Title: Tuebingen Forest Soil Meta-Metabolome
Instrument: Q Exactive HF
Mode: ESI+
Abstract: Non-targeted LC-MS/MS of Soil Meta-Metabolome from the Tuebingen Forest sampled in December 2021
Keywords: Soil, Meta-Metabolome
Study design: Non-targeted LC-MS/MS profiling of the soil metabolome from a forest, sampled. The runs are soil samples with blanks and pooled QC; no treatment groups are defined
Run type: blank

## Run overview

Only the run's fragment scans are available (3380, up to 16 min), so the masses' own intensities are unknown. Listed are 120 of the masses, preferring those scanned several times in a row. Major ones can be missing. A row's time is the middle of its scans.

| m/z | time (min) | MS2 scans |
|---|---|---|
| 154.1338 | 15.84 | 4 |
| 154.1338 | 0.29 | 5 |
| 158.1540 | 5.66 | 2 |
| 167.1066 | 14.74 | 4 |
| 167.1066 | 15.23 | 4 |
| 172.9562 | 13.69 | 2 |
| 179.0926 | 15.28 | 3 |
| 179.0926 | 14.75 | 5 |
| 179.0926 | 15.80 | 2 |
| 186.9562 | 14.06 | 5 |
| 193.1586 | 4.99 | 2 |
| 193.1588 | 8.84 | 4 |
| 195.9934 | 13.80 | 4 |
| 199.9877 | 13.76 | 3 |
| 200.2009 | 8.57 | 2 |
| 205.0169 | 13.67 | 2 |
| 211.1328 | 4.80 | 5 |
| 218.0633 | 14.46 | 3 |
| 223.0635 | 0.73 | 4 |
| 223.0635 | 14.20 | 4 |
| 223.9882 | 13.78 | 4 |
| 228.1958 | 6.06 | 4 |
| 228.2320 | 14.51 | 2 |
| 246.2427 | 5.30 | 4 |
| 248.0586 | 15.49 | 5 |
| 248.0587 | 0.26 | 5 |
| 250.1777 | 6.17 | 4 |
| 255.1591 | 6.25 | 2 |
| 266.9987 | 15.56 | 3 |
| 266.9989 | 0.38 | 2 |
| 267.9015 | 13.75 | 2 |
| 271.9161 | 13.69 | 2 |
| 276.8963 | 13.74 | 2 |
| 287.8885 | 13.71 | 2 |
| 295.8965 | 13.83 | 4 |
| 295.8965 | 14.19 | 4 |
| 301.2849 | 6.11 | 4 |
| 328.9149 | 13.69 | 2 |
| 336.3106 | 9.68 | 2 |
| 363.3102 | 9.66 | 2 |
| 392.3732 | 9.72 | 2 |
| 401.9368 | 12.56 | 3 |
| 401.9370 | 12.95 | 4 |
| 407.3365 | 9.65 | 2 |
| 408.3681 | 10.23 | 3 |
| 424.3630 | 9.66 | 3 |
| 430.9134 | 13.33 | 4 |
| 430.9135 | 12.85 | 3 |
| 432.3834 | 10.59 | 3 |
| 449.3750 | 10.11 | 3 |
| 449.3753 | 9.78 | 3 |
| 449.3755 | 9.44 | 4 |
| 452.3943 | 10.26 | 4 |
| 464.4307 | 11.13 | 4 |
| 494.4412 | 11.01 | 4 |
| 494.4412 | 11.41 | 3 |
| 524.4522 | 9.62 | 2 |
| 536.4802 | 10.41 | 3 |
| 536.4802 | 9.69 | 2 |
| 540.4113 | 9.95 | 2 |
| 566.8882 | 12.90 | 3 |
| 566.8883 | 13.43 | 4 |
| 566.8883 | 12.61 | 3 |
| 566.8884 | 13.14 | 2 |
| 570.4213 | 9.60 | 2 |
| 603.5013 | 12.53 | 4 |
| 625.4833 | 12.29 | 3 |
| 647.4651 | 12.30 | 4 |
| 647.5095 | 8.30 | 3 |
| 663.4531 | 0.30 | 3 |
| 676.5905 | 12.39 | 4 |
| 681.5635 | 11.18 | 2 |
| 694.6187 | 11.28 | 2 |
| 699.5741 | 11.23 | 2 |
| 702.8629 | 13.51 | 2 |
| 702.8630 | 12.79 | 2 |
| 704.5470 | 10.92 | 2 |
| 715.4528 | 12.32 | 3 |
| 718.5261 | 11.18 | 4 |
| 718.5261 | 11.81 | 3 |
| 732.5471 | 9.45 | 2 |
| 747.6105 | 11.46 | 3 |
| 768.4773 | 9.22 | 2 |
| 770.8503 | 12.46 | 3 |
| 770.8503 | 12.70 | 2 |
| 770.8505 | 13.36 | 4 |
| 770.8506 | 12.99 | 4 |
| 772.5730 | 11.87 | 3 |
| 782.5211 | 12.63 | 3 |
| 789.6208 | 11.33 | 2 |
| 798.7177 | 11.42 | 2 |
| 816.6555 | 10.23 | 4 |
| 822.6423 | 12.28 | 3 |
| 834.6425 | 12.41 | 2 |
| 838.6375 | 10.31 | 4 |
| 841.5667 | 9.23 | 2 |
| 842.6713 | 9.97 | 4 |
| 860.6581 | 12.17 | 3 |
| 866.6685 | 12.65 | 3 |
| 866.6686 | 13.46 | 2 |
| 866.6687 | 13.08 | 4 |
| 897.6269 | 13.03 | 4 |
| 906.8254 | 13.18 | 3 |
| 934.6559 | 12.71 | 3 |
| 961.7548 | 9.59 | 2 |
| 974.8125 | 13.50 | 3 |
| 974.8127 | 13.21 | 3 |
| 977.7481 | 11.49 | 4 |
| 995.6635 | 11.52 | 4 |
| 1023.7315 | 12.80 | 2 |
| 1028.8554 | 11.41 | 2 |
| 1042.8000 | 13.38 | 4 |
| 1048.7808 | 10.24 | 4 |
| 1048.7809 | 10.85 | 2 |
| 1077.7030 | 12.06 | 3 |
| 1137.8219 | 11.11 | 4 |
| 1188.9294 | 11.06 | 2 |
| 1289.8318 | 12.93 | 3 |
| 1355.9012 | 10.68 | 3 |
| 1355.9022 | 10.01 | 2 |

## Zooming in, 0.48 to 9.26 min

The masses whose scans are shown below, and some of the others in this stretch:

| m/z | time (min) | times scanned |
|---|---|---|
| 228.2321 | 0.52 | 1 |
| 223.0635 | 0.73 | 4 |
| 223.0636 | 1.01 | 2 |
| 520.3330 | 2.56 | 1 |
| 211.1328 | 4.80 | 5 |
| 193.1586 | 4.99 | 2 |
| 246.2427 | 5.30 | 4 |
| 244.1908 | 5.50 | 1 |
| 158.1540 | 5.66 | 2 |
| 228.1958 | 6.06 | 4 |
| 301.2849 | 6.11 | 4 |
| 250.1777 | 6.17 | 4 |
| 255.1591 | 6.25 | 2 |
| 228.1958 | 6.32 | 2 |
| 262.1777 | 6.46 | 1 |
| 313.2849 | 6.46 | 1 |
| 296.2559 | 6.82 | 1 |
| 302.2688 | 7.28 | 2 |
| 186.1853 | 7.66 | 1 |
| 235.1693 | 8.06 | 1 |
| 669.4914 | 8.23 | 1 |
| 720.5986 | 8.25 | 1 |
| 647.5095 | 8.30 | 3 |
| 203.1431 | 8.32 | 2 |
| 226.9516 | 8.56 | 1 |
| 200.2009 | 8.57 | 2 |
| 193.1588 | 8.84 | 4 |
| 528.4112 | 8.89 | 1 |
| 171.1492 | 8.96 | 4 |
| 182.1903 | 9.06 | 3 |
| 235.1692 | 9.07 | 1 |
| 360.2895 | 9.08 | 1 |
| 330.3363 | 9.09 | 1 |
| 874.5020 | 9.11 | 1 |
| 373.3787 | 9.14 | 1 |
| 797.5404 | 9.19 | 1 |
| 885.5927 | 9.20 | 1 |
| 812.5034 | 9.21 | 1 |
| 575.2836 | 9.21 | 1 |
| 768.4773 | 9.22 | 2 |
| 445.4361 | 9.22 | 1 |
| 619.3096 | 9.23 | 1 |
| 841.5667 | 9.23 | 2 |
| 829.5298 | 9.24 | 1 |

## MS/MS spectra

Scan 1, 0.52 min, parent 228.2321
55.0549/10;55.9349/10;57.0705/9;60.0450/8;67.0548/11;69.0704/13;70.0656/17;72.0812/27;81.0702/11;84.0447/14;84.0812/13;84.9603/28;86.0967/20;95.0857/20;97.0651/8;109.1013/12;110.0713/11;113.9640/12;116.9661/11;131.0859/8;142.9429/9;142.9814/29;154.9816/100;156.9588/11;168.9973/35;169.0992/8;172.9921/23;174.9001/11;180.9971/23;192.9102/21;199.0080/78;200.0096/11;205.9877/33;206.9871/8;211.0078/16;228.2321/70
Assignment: Best ion formula, uncertain: C14H30NO+. This spectrum alone may not be enough to confirm it. Much of the strong signal is not assigned to this ion.

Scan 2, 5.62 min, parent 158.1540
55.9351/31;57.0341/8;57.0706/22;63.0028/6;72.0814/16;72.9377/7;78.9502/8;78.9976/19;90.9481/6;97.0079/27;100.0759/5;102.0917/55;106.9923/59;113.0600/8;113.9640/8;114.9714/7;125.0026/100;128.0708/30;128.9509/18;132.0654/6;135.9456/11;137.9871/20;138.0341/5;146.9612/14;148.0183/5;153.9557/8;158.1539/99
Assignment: Best ion formula, uncertain: C9H20NO+. Much of the strong signal is not assigned to this ion.

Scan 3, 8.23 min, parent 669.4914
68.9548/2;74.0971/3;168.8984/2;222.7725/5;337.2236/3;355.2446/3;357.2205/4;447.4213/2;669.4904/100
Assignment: Best ion formula, uncertain: C36H70NaO9+. A better scan would help confirm this.

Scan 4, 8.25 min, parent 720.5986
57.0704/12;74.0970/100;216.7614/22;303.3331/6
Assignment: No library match. Ranked ion formulas (unconfirmed): C40H82NO9+ 0.59. If C40H82NO9+: assigned product ions: 74.0970 C4H12N+, 57.0704 C4H9+.

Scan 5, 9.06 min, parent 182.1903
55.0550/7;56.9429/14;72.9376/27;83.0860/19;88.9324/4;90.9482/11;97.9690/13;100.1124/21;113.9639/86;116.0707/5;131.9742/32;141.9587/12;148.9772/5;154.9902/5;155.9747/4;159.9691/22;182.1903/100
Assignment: Best ion formula, uncertain: C12H24N+. Much of the strong signal is not assigned to this ion.

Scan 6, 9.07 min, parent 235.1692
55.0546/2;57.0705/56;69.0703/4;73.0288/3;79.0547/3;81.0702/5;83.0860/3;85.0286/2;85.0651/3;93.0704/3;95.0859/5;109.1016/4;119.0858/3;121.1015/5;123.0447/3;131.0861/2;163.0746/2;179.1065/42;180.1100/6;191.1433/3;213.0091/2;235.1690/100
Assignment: [M+H]+ of C15H22O2, probably 3,5-Ditert-butyl-4-hydroxybenzaldehyde, CC(C)(C)c1cc(C=O)cc(C(C)(C)C)c1O. Confidence 0.83.
Possible structures for C15H22O2 [M+H]+ (probability):
  3,5-Ditert-butyl-4-hydroxybenzaldehyde, CC(C)(C)c1cc(C=O)cc(C(C)(C)C)c1O: 0.83
  3,5-Di-tert-butylsalicylaldehyde, CC(C)(C)c1cc(C=O)c(O)c(C(C)(C)C)c1: 0.06
  something else: 0.11
Fragment ions:
  235.1690: C15H23O2+ precursor
  191.1433: C13H19O+ loss of C2H4O
  179.1065: C11H15O2+ (piece *c1cc(C=O)cc(C(C)(C)C)c1O)
  131.0861: C10H11+
  123.0447: C7H7O2+
  121.1015: C9H13+
  119.0858: C9H11+
  109.1016: C8H13+
  95.0859: C7H11+
  93.0704: C7H9+
  85.0651: C5H9O+
  85.0286: C4H5O2+
  83.0860: C6H11+
  81.0702: C6H9+
  79.0547: C6H7+
  73.0288: C3H5O2+
  69.0703: C5H9+
  57.0705: C4H9+ (piece *C(C)(C)C)
  55.0546: C4H7+

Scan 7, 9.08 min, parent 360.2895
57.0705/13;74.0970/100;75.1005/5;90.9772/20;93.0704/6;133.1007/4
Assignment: Best ion formula, uncertain: C23H38NO2+. A better scan would help confirm this. Confidence 0.78.
Fragment ions:
  133.1007: C10H13+
  93.0704: C7H9+
  74.0970: C4H12N+
  57.0705: C4H9+

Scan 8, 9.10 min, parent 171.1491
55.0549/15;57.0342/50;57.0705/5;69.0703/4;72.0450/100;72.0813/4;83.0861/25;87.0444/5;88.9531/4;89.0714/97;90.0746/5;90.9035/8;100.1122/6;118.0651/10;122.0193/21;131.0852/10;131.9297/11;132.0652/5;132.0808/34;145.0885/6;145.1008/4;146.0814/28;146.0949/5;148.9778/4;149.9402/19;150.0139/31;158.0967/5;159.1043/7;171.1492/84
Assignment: Ion C9H19N2O+, likely [M+H]+ of C9H18N2O; structure open. Confidence 0.72.
Fragment ions:
  171.1492: C9H19N2O+ precursor
  100.1122: C6H14N+ loss of C3H5NO
  89.0714: C3H9N2O+ loss of C6H10
  83.0861: C6H11+ loss of C3H8N2O
  72.0813: C4H10N+ loss of C5H9NO
  72.0450: C3H6NO+ loss of C6H13N
  69.0703: C5H9+
  57.0705: C4H9+
  57.0342: C3H5O+
  55.0549: C4H7+

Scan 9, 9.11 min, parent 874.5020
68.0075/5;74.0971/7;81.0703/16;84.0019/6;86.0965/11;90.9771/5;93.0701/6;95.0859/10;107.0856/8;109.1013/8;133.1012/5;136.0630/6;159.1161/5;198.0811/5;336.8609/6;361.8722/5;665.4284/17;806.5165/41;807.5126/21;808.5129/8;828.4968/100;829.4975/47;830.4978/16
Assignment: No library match. No confident formula. Low-mass fragments fit 133.1012 C10H13+, 109.1013 C8H13+, 107.0856 C8H11+, 95.0859 C7H11+, 93.0701 C7H9+, 86.0965 C5H12N+, 81.0703 C6H9+, 74.0971 C4H12N+.

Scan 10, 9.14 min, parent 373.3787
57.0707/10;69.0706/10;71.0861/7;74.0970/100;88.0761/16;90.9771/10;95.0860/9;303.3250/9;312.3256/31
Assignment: Best ion formula, uncertain: C22H49N2O2+. Another ion of the same compound would help confirm this. Confidence 0.52.
Fragment ions:
  95.0860: C7H11+
  88.0761: C4H10NO+
  74.0970: C4H12N+
  71.0861: C5H11+
  69.0706: C5H9+
  57.0707: C4H9+

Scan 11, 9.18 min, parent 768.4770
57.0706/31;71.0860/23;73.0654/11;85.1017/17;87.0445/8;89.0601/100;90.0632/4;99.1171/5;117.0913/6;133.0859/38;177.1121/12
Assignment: Best ion formula, uncertain: C34H74NO15S+. Confidence 0.58.
Possible structures for C34H70O15S [M+NH4]+ (probability):
  CCCCCCCCCCCCOCCOCCOCCOCCOCCOCCOCCOCCOCCOCCOCCOS(=O)(=O)O: 0.49
  something else: 0.51
Fragment ions:
  177.1121: C8H17O4+
  133.0859: C6H13O3+
  117.0913: C6H13O2+
  99.1171: C7H15+
  89.0601: C4H9O2+
  87.0445: C4H7O2+
  85.1017: C6H13+
  73.0654: C4H9O+
  71.0860: C5H11+
  57.0706: C4H9+

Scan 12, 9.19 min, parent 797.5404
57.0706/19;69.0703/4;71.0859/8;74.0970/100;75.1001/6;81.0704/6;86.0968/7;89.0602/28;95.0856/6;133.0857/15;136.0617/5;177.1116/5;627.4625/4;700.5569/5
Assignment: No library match. No confident formula. Low-mass fragments fit 95.0856 C7H11+, 89.0602 C4H9O2+, 86.0968 C5H12N+, 81.0704 C6H9+, 74.0970 C4H12N+, 71.0859 C5H11+. Often a marker: 89.0602 (polyethylene glycol unit); isomers are possible.

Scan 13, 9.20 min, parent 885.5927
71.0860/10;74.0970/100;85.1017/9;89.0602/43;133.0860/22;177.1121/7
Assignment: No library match. No confident formula. Low-mass fragments fit 133.0860 C6H13O3+, 89.0602 C4H9O2+, 85.1017 C6H13+, 74.0970 C4H12N+, 71.0860 C5H11+. Often a marker: 133.0860 (polyethylene glycol unit), 89.0602 (polyethylene glycol unit); isomers are possible.

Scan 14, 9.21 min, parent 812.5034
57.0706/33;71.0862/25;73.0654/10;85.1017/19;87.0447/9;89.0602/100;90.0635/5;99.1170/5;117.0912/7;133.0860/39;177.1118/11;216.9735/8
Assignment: Tentatively CCCCCCCCCCCCOCCOCCOCCOCCOCCOCCOCCOCCOCCOCCOCCOCCOS(=O)(=O)O or a related isomer (C36H74O16S, [M+NH4]+). Confidence 0.52.
Fragment ions:
  177.1118: C8H17O4+
  133.0860: C6H13O3+
  117.0912: C6H13O2+
  99.1170: C7H15+
  89.0602: C4H9O2+
  87.0447: C4H7O2+
  85.1017: C6H13+
  73.0654: C4H9O+
  71.0862: C5H11+
  57.0706: C4H9+

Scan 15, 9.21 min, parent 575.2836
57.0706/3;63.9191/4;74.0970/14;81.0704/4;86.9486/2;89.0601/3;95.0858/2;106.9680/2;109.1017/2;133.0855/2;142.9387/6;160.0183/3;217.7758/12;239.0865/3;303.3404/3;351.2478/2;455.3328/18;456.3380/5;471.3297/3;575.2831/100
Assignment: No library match. No confident formula. Low-mass fragments fit 109.1017 C8H13+, 95.0858 C7H11+, 89.0601 C4H9O2+, 81.0704 C6H9+, 74.0970 C4H12N+. Often a marker: 89.0601 (polyethylene glycol unit); isomers are possible.

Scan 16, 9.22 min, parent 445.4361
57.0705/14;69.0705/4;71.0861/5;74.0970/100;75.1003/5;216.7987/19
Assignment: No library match. Ranked ion formulas (unconfirmed): C26H57N2O3+ 0.65. Top candidate: [M+H]+ of C26H56N2O3. If C26H57N2O3+: fragments: 74.0970 C4H12N+, 71.0861 C5H11+, 69.0705 C5H9+, 57.0705 C4H9+.

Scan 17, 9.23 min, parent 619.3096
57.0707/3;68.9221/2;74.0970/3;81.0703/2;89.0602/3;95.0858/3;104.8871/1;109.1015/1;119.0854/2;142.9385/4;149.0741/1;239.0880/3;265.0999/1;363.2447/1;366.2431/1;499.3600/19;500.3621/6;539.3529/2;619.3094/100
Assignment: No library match. No confident formula. Low-mass fragments fit 109.1015 C8H13+, 95.0858 C7H11+, 89.0602 C4H9O2+, 81.0703 C6H9+, 74.0970 C4H12N+. Often a marker: 89.0602 (polyethylene glycol unit); isomers are possible.

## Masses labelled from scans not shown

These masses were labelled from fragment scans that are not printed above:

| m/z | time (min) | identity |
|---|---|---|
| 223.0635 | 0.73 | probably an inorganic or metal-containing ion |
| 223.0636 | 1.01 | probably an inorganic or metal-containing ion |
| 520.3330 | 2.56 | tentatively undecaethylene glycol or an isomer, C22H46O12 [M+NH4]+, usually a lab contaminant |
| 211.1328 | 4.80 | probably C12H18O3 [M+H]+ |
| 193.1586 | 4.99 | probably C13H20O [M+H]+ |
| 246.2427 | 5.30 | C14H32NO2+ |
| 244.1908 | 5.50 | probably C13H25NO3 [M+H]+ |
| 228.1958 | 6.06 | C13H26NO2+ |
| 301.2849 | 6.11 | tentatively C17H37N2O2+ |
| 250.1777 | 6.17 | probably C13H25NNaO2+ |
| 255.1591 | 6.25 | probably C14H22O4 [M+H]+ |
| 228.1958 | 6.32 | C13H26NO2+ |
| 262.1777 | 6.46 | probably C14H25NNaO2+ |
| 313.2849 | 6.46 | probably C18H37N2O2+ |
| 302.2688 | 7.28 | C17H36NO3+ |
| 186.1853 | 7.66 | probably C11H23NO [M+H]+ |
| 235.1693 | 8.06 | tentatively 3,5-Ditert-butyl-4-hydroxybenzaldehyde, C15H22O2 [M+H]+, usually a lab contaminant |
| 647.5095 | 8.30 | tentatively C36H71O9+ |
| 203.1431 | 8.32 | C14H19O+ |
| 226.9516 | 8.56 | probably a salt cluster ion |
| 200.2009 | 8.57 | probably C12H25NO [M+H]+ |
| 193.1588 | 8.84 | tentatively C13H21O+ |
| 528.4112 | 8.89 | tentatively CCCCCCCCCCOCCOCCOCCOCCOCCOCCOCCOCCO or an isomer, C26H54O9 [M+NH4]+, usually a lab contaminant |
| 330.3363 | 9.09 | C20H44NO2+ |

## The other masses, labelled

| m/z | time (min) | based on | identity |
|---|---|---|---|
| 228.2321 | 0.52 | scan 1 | tentatively C14H30NO+ (the spectrum may be mixed) |
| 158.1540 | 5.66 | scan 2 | tentatively C9H20NO+ (the spectrum may be mixed) |
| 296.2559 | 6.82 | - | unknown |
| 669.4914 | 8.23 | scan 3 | tentatively C36H70NaO9+ |
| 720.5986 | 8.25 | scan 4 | unknown |
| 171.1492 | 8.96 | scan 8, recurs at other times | probably C9H18N2O [M+H]+ (perhaps background, or a peak's tail) |
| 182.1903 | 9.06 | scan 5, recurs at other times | tentatively C12H24N+ (the spectrum may be mixed) (perhaps background, or a peak's tail) |
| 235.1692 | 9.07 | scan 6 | likely 3,5-Ditert-butyl-4-hydroxybenzaldehyde, C15H22O2 [M+H]+, usually a lab contaminant |
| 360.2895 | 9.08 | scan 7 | tentatively C23H38NO2+ |
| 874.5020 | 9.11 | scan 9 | unknown |
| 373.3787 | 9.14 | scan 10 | tentatively C22H49N2O2+ |
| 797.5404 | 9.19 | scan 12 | unknown |
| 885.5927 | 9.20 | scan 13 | unknown |
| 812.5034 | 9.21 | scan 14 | tentatively CCCCCCCCCCCCOCCOCCOCCOCCOCCOCCOCCOCCOCCOCCOCCOCCOS(=O)(=O)O or an isomer, C36H74O16S [M+NH4]+, usually a lab contaminant |
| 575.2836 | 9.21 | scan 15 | unknown |
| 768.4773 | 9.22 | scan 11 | tentatively C34H74NO15S+ |
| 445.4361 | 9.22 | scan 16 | unknown |
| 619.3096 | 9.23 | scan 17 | unknown |
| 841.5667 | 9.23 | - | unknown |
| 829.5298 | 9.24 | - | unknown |